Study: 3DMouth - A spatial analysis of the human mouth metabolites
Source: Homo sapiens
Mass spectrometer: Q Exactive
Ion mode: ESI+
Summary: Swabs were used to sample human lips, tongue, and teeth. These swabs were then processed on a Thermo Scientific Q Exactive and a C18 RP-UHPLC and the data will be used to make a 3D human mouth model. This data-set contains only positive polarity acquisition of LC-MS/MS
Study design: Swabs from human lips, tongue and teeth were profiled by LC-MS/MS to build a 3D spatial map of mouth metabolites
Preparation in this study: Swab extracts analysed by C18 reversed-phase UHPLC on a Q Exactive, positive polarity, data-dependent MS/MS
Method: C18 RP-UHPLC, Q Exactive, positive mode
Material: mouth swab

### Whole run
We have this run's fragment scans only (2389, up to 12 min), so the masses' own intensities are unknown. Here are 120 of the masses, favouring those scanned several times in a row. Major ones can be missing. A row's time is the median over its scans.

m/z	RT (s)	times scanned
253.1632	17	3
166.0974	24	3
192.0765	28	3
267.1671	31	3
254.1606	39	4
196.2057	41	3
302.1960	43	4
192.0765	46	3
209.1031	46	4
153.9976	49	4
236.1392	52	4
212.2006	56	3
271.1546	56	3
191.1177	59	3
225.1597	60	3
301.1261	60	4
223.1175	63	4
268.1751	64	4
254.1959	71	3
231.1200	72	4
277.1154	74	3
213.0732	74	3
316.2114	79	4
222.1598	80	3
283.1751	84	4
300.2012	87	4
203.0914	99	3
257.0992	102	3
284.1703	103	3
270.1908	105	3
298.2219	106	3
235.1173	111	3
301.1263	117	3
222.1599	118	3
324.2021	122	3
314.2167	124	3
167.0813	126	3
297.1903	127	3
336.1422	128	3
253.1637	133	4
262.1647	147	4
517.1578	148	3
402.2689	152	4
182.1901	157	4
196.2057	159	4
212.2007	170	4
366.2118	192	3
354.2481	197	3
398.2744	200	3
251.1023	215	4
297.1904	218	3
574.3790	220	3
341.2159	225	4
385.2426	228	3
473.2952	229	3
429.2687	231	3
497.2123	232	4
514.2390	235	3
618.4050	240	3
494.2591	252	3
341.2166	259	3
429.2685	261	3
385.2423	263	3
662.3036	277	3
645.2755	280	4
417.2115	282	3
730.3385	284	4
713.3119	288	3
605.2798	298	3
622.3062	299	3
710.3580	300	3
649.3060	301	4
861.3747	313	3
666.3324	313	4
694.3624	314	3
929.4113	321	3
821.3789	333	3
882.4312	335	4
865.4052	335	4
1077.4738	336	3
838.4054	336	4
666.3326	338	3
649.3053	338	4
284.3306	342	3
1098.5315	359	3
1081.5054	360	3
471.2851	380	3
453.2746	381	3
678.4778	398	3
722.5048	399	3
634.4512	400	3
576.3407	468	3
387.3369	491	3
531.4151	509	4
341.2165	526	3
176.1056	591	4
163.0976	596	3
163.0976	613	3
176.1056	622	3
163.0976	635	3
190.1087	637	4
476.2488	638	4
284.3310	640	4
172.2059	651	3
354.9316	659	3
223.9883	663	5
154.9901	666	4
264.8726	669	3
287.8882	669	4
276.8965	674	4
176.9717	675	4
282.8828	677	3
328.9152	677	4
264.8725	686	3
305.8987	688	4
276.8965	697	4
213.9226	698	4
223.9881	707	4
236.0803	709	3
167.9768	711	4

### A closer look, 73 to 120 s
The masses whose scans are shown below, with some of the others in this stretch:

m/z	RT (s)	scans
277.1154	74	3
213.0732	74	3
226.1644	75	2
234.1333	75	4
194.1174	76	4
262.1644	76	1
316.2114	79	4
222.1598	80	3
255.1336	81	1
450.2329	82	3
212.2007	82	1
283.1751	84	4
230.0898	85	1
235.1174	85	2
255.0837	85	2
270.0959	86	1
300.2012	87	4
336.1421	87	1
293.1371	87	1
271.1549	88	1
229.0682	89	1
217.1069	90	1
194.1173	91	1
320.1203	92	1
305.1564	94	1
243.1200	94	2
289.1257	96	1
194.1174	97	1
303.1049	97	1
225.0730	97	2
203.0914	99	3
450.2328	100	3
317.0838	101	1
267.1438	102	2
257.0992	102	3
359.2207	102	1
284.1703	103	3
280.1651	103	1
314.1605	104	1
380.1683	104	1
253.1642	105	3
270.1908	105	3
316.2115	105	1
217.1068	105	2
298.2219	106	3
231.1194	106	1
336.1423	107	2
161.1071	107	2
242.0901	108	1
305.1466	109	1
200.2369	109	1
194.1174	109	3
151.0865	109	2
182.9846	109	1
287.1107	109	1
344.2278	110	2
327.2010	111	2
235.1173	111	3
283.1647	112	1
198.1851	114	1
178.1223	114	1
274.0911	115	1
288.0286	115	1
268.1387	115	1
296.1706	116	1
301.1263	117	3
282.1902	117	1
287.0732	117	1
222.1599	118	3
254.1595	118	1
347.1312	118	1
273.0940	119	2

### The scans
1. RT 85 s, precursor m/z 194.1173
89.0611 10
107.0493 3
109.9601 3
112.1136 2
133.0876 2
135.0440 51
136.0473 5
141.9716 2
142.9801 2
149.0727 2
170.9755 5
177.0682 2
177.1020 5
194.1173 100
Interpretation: The ion is C11H16NO2+.
Assigned peaks: 107.0493 C7H7O+ (loss of C4H9NO); 135.0440 C8H7O2+ (loss of C3H9N); 194.1173 C11H16NO2+ precursor

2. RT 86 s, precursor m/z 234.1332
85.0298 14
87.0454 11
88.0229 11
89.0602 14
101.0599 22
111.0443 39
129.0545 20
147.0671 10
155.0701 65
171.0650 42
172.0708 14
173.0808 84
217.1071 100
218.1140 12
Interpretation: Best ion formula, uncertain: C10H20NO5+.
Assigned peaks: 89.0602 C4H9O2+; 101.0599 C5H9O2+; 111.0443 C6H7O2+; 129.0545 C6H9O3+; 171.0650 C8H11O4+; 173.0808 C8H13O4+ (loss of C2H7NO); 217.1071 C10H17O5+ (loss of NH3)

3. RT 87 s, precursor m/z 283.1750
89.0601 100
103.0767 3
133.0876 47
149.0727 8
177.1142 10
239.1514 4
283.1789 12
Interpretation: Neutral formula C12H26O7 ([M+H]+); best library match Hexaethylene glycol, SMILES O(CCO)CCOCCOCCOCCOCCO.
Assigned peaks: 89.0601 C4H9O2+ (piece *CCOCCO); 283.1789 C12H27O7+ precursor

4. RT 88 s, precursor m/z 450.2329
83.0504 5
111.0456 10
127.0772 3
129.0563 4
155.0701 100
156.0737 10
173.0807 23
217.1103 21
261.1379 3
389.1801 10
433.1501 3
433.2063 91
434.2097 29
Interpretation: The ion is C20H36NO10+.
Assigned peaks: 173.0807 C8H13O4+; 217.1103 C13H15NO2+•; 389.1801 C18H29O9+ (loss of C2H7NO); 433.2063 C20H33O10+ (loss of NH3)

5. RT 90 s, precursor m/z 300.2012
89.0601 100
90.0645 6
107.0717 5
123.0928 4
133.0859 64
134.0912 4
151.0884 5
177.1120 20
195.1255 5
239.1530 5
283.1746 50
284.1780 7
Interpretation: Comes out with scan 3, and together they fit one molecule, C12H26O7, as [M+H]+ there and [M+NH4]+ here. C12H26O7, seen as [M+NH4]+; assigned to Hexaethylene glycol, OCCOCCOCCOCCOCCOCCO. Likely class: Organooxygen compounds.
Assigned peaks: 89.0601 C4H9O2+ (piece *CCOCCO); 283.1746 C12H27O7+ (loss of NH3)
Chance of each structure for C12H26O7 [M+NH4]+: 0.93 Hexaethylene glycol, OCCOCCOCCOCCOCCOCCO; 0.07 none of these

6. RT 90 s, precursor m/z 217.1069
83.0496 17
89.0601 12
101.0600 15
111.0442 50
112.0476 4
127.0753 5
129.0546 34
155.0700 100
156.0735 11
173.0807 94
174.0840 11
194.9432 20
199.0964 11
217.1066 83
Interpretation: The ion is C10H17O5+.
Assigned peaks: 83.0496 C5H7O+; 89.0601 C4H9O2+; 101.0600 C5H9O2+; 111.0442 C6H7O2+; 127.0753 C7H11O2+ (loss of C3H6O3); 129.0546 C6H9O3+ (loss of C4H8O2); 173.0807 C8H13O4+ (loss of C2H4O); 199.0964 C10H15O4+ (loss of H2O); 217.1066 C10H17O5+ precursor

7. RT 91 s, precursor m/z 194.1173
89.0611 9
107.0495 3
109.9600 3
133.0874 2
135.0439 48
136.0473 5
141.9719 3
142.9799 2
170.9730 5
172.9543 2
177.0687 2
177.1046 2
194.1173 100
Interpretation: The ion is C11H16NO2+.
Assigned peaks: 107.0495 C7H7O+ (loss of C4H9NO); 135.0439 C8H7O2+ (loss of C3H9N); 194.1173 C11H16NO2+ precursor

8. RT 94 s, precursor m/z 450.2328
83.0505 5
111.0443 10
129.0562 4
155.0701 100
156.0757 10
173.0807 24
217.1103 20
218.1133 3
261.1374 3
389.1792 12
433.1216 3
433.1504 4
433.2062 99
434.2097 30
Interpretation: The ion is C20H36NO10+.
Assigned peaks: 111.0443 C6H7O2+; 173.0807 C8H13O4+; 217.1103 C13H15NO2+•; 433.2062 C20H33O10+ (loss of NH3)

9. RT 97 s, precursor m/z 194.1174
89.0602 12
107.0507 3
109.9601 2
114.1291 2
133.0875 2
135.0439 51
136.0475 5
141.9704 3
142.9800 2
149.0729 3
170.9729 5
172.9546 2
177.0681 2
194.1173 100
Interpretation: The ion is C11H16NO2+.
Assigned peaks: 135.0439 C8H7O2+ (loss of C3H9N); 194.1173 C11H16NO2+ precursor

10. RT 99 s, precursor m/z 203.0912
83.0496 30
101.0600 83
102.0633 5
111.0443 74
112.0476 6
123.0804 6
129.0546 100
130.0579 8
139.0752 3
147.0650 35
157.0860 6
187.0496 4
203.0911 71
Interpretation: Ion C9H15O5+, likely [M+H]+ of C9H14O5; structure open.
Assigned peaks: 83.0496 C5H7O+; 101.0600 C5H9O2+; 111.0443 C6H7O2+ (loss of C3H8O3); 123.0804 C8H11O+ (loss of CH4O4); 129.0546 C6H9O3+ (loss of C3H6O2); 147.0650 C6H11O4+ (loss of C3H4O); 157.0860 C8H13O3+ (loss of CH2O2); 203.0911 C9H15O5+ precursor
Chance of each structure: 0.09 6-(2,3-dihydroxypropoxy)-6-oxohexanoic acid, O=C(O)CCCCC(=O)OCC(O)CO as [M+H-H2O]+; 0.03 6-(oxiran-2-ylmethoxy)-6-oxohexanoic acid, O=C(O)CCCCC(=O)OCC1CO1 as [M+H]+; 0.03 O=C1CCCCC(=O)OCC(O)CO1 as [M+H]+ (in silico); 0.85 none of these

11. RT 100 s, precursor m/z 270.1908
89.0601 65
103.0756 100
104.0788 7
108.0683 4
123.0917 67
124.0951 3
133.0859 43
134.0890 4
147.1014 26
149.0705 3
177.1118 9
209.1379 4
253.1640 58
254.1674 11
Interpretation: C11H24O6, seen as [M+NH4]+; assigned to 2,5,8,11,14-Pentaoxahexadecan-16-ol, COCCOCCOCCOCCOCCO.
Assigned peaks: 89.0601 C4H9O2+; 103.0756 C5H11O2+ (piece *CCOCCOC); 147.1014 C7H15O3+ (piece *CCOCCOCCOC); 177.1118 C8H17O4+; 209.1379 C9H21O5+ (loss of C2H7NO); 253.1640 C11H25O6+ (loss of NH3)
Chance of each structure for C11H24O6 [M+NH4]+: 0.91 2,5,8,11,14-Pentaoxahexadecan-16-ol, COCCOCCOCCOCCOCCO; 0.09 none of these

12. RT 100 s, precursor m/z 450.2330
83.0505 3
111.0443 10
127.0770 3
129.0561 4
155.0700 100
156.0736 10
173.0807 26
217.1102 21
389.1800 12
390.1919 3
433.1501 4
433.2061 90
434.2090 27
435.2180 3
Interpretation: The ion is C20H36NO10+. Likely class: Carboxylic acids and derivatives.
Assigned peaks: 111.0443 C6H7O2+; 173.0807 C8H13O4+; 217.1102 C13H15NO2+•; 389.1800 C18H29O9+ (loss of C2H7NO); 433.2061 C20H33O10+ (loss of NH3)

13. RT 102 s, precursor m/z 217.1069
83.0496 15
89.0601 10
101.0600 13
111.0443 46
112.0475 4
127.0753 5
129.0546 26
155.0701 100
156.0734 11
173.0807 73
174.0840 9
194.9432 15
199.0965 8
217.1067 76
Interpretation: The ion is C10H17O5+.
Assigned peaks: 83.0496 C5H7O+; 89.0601 C4H9O2+; 101.0600 C5H9O2+; 111.0443 C6H7O2+; 127.0753 C7H11O2+ (loss of C3H6O3); 129.0546 C6H9O3+ (loss of C4H8O2); 173.0807 C8H13O4+ (loss of C2H4O); 199.0965 C10H15O4+ (loss of H2O); 217.1067 C10H17O5+ precursor

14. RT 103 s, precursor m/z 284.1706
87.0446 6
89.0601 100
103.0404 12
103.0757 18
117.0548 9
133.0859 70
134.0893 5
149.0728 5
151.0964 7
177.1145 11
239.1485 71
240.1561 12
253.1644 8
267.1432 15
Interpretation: Ion C11H26NO7+, likely [M+NH4]+ of C11H22O7; structure open.
Assigned peaks: 87.0446 C4H7O2+; 89.0601 C4H9O2+; 103.0757 C5H11O2+; 117.0548 C5H9O3+; 151.0964 C6H15O4+; 239.1485 C10H23O6+ (loss of CH3NO); 267.1432 C11H23O7+ (loss of NH3)
Chance of each structure for C11H22O7 [M+NH4]+: 0.18 O=COCCOCCOCCOCCOCCO (in silico); 0.82 none of these

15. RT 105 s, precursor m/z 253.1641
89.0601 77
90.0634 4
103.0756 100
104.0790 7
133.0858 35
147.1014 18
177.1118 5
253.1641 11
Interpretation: Comes out with scan 11, and together they fit one molecule, C11H24O6, as [M+NH4]+ there and [M+H]+ here. So this ion is probably C11H25O6+.
Assigned peaks: 89.0601 C4H9O2+; 103.0756 C5H11O2+; 147.1014 C7H15O3+; 177.1118 C8H17O4+ (loss of C3H8O2); 253.1641 C11H25O6+ precursor

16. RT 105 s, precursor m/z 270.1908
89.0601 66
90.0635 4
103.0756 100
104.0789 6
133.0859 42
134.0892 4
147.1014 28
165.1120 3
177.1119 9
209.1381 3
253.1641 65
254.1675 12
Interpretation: C11H24O6, seen as [M+NH4]+; assigned to 2,5,8,11,14-Pentaoxahexadecan-16-ol, COCCOCCOCCOCCOCCO. Likely class: Organooxygen compounds.
Assigned peaks: 89.0601 C4H9O2+; 103.0756 C5H11O2+ (piece *CCOCCOC); 147.1014 C7H15O3+ (piece *CCOCCOCCOC); 177.1119 C8H17O4+; 253.1641 C11H25O6+ (loss of NH3)
Chance of each structure for C11H24O6 [M+NH4]+: 0.95 2,5,8,11,14-Pentaoxahexadecan-16-ol, COCCOCCOCCOCCOCCO; 0.05 none of these

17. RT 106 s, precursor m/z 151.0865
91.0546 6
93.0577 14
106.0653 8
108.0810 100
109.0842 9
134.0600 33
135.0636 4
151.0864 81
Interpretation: Ion C8H11N2O+, likely [M+H]+ of C8H10N2O; structure open. Likely class: Benzene and substituted derivatives.
Assigned peaks: 91.0546 C7H7+ (loss of CH4N2O); 93.0577 C6H7N+•; 106.0653 C7H8N+ (loss of CH3NO); 108.0810 C7H10N+ (loss of HNCO); 134.0600 C8H8NO+ (loss of NH3); 151.0864 C8H11N2O+ precursor
Chance of each structure for C8H10N2O [M+H]+: 0.16 (4-methylphenyl)urea, Cc1ccc(NC(N)=O)cc1; 0.05 (3-methylphenyl)urea, Cc1cccc(NC(N)=O)c1; 0.05 (2-methylphenyl)urea, Cc1ccccc1NC(N)=O; 0.74 none of these

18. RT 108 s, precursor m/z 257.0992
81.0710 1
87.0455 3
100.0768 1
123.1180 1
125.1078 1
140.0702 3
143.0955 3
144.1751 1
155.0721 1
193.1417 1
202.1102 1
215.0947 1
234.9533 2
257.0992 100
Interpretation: Best ion formula, uncertain: C10H18NaO6+. Another ion of the same compound would help confirm this.

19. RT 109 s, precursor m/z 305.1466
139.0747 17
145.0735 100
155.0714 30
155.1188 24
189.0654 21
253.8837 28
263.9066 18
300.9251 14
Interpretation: Formula candidates: C11H21N4O6+, score 0.37. Small ions: 155.1188 C8H15N2O+.

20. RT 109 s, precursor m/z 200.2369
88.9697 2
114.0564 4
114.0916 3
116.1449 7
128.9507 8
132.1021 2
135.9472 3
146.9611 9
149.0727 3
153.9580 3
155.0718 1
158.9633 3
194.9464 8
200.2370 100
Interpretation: Best ion formula, uncertain: C13H30N+.

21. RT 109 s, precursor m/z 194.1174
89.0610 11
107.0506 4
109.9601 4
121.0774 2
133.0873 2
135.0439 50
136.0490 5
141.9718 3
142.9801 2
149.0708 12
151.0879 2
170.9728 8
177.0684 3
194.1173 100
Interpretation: The ion is C11H16NO2+. A better scan would help confirm this.
Assigned peaks: 135.0439 C8H7O2+ (loss of C3H9N); 194.1173 C11H16NO2+ precursor

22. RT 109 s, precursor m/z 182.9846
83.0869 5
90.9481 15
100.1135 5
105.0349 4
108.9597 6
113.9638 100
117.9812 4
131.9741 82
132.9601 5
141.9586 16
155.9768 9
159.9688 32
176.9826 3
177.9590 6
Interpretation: Reads as inorganic or metal-containing ion.

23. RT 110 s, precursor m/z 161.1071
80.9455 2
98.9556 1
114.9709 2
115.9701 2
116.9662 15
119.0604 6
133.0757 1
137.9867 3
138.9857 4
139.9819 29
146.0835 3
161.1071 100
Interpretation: Neutral losses: C3H6 to 119.0604. Small ions: 119.0604 C7H7N2+.

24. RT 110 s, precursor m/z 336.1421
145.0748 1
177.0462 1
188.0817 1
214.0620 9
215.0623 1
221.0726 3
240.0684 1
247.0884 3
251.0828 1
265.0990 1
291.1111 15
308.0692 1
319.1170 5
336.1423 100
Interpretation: Best ion formula, uncertain: C16H19N5NaO2+. A better scan would help confirm this.
Assigned peaks: 145.0748 C7H10N2Na+; 188.0817 C10H10N3O+; 221.0726 C14H9N2O+; 251.0828 C15H11N2O2+; 319.1170 C16H16N4NaO2+ (loss of NH3); 336.1423 C16H19N5NaO2+ precursor

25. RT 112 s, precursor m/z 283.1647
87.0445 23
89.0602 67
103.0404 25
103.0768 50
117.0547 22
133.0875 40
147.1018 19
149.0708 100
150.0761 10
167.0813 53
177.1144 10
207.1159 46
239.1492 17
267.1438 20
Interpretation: Best ion formula, uncertain: C14H23N2O4+.
Assigned peaks: 87.0445 C4H7O2+; 117.0547 C5H9O3+; 147.1018 C7H15O3+; 149.0708 C8H9N2O+; 167.0813 C8H11N2O2+

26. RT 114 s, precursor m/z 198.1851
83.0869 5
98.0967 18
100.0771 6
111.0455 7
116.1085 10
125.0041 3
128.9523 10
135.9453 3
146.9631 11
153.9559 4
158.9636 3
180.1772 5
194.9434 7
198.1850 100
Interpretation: Small ions: 98.0967 C6H12N+.

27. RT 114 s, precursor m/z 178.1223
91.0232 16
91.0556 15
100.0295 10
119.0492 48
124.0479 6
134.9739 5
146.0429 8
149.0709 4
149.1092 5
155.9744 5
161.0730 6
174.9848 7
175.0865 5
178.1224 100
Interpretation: Best ion formula, uncertain: C11H16NO+. A better scan would help confirm this.

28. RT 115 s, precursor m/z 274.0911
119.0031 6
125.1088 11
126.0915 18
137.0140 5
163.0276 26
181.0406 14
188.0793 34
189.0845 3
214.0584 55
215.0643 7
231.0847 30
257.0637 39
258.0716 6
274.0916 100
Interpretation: Best ion formula, uncertain: C10H13N5NaO3+.
Assigned peaks: 126.0915 C7H12NO+; 214.0584 C9H9N3NaO2+ (loss of CH4N2O); 231.0847 C9H12N4NaO2+ (loss of HNCO); 257.0637 C10H10N4NaO3+ (loss of NH3); 258.0716 C10H11N4NaO3+•; 274.0916 C10H13N5NaO3+ precursor

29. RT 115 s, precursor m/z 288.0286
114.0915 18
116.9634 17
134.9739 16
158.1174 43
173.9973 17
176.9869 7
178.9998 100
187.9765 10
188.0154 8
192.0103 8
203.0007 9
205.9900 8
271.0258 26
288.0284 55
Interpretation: Probably not a sample metabolite as such: iron adduct ion, FeC10H16O6+.

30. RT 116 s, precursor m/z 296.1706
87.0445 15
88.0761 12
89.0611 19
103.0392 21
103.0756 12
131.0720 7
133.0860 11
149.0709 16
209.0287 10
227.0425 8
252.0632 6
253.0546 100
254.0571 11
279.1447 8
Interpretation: Best ion formula, uncertain: C12H26NO7+. A better scan would help confirm this. Much of the strong signal is not assigned to this ion.

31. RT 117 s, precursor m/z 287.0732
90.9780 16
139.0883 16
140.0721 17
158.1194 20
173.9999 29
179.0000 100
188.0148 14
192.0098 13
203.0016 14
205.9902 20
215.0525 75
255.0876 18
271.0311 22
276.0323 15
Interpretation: Probably not a sample metabolite as such: iron adduct ion, FeC15H19O2+.

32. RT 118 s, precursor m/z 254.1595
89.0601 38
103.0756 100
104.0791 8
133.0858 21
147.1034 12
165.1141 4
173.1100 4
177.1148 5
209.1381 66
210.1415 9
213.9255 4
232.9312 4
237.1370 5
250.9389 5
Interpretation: [M+NH4]+ of C10H20O6; a weak lead is 2-[2-[2-(2-methoxyethoxy)ethoxy]ethoxy]ethyl formate, COCCOCCOCCOCCOC=O or something close to it.
Assigned peaks: 89.0601 C4H9O2+; 103.0756 C5H11O2+; 209.1381 C9H21O5+ (loss of CH3NO)
Chance of each structure for C10H20O6 [M+NH4]+: 0.35 2-[2-[2-(2-methoxyethoxy)ethoxy]ethoxy]ethyl formate, COCCOCCOCCOCCOC=O; 0.65 none of these

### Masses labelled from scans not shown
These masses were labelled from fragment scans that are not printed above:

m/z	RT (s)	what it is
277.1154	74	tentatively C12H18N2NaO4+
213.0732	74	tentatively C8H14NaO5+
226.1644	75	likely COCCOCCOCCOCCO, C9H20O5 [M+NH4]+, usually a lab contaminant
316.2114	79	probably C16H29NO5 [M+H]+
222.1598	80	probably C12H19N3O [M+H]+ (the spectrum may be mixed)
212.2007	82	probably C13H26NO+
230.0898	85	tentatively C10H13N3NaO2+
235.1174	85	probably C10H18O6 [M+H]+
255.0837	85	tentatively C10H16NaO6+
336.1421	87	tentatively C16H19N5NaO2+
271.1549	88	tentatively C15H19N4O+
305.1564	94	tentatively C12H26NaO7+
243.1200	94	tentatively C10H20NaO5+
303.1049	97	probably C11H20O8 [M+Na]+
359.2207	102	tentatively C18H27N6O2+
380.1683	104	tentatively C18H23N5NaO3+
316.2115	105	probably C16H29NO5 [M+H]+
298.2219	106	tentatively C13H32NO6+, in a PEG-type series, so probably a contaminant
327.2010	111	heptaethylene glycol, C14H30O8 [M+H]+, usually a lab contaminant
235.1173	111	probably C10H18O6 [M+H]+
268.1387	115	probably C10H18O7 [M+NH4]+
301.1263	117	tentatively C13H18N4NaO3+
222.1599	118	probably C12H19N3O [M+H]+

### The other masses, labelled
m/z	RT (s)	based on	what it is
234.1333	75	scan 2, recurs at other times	tentatively C10H20NO5+ (perhaps background, or a peak's tail)
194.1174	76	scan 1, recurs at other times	C11H16NO2+ (perhaps background, or a peak's tail)
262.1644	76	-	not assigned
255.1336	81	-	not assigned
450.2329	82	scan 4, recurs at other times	C20H36NO10+ (perhaps background, or a peak's tail)
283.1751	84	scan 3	putatively Hexaethylene glycol, C12H26O7 [M+H]+, usually a lab contaminant
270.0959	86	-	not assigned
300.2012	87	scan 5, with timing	probably [M+NH4]+ of the molecule that gives 283.1751 (putatively Hexaethylene glycol), usually a lab contaminant
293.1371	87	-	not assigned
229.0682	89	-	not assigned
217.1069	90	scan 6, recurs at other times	C10H17O5+ (perhaps background, or a peak's tail)
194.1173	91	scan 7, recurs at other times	C11H16NO2+ (perhaps background, or a peak's tail)
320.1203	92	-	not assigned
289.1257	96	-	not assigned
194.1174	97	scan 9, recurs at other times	C11H16NO2+ (perhaps background, or a peak's tail)
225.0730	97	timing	probably [M+Na]+ of the molecule that gives 203.0914 (C9H14O5)
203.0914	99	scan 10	probably C9H14O5 [M+H]+
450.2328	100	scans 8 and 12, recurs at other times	C20H36NO10+ (perhaps background, or a peak's tail)
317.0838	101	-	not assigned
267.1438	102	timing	probably [M+H]+ of the molecule that gives 284.1703 (C11H22O7)
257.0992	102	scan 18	tentatively C10H18NaO6+
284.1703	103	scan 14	probably C11H22O7 [M+NH4]+
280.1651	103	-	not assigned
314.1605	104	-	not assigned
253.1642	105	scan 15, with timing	probably [M+H]+ of the molecule that gives 270.1908 (2,5,8,11,14-Pentaoxahexadecan-16-ol), usually a lab contaminant
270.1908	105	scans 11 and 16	2,5,8,11,14-Pentaoxahexadecan-16-ol, C11H24O6 [M+NH4]+, usually a lab contaminant
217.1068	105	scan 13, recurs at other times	C10H17O5+ (perhaps background, or a peak's tail)
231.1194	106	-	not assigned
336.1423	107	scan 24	tentatively C16H19N5NaO2+
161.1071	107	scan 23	not assigned
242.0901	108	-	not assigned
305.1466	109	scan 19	not assigned
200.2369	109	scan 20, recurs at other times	tentatively C13H30N+ (perhaps background, or a peak's tail)
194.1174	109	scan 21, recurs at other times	probably C11H16NO2+ (perhaps background, or a peak's tail)
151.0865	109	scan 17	probably C8H10N2O [M+H]+
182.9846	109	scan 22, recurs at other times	probably an inorganic or metal-containing ion (perhaps background, or a peak's tail)
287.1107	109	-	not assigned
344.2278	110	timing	probably [M+NH4]+ of the molecule that gives 327.2010 (heptaethylene glycol), usually a lab contaminant
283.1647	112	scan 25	tentatively C14H23N2O4+
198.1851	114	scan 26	not assigned
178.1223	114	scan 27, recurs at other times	tentatively C11H16NO+ (perhaps background, or a peak's tail)
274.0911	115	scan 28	tentatively C10H13N5NaO3+
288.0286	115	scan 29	probably an iron adduct ion
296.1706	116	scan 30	tentatively C12H26NO7+ (the spectrum may be mixed)
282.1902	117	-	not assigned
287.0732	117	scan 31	probably an iron adduct ion
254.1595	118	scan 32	tentatively 2-[2-[2-(2-methoxyethoxy)ethoxy]ethoxy]ethyl formate or an isomer, C10H20O6 [M+NH4]+, usually a lab contaminant
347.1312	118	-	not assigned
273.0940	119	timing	probably [M+Na]+ of the molecule that gives 268.1387 (C10H18O7)

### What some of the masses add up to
- At 84 s, 2 masses probably come from one molecule, putatively Hexaethylene glycol (C12H26O7), usually a lab contaminant: 283.1751 [M+H]+ and 300.2012 [M+NH4]+.
- At 99 s, 2 masses probably come from one molecule, C9H14O5: 203.0914 [M+H]+ and 225.0730 [M+Na]+.
- At 103 s, 2 masses probably come from one molecule, C11H22O7: 284.1703 [M+NH4]+ and 267.1438 [M+H]+.
- At 105 s, 2 masses probably come from one molecule, 2,5,8,11,14-Pentaoxahexadecan-16-ol (C11H24O6), usually a lab contaminant: 270.1908 [M+NH4]+ and 253.1642 [M+H]+.
- At 111 s, 2 masses probably come from one molecule, heptaethylene glycol (C14H30O8), usually a lab contaminant: 327.2010 [M+H]+ and 344.2278 [M+NH4]+.
- At 115 s, 2 masses probably come from one molecule, C10H18O7: 268.1387 [M+NH4]+ and 273.0940 [M+Na]+.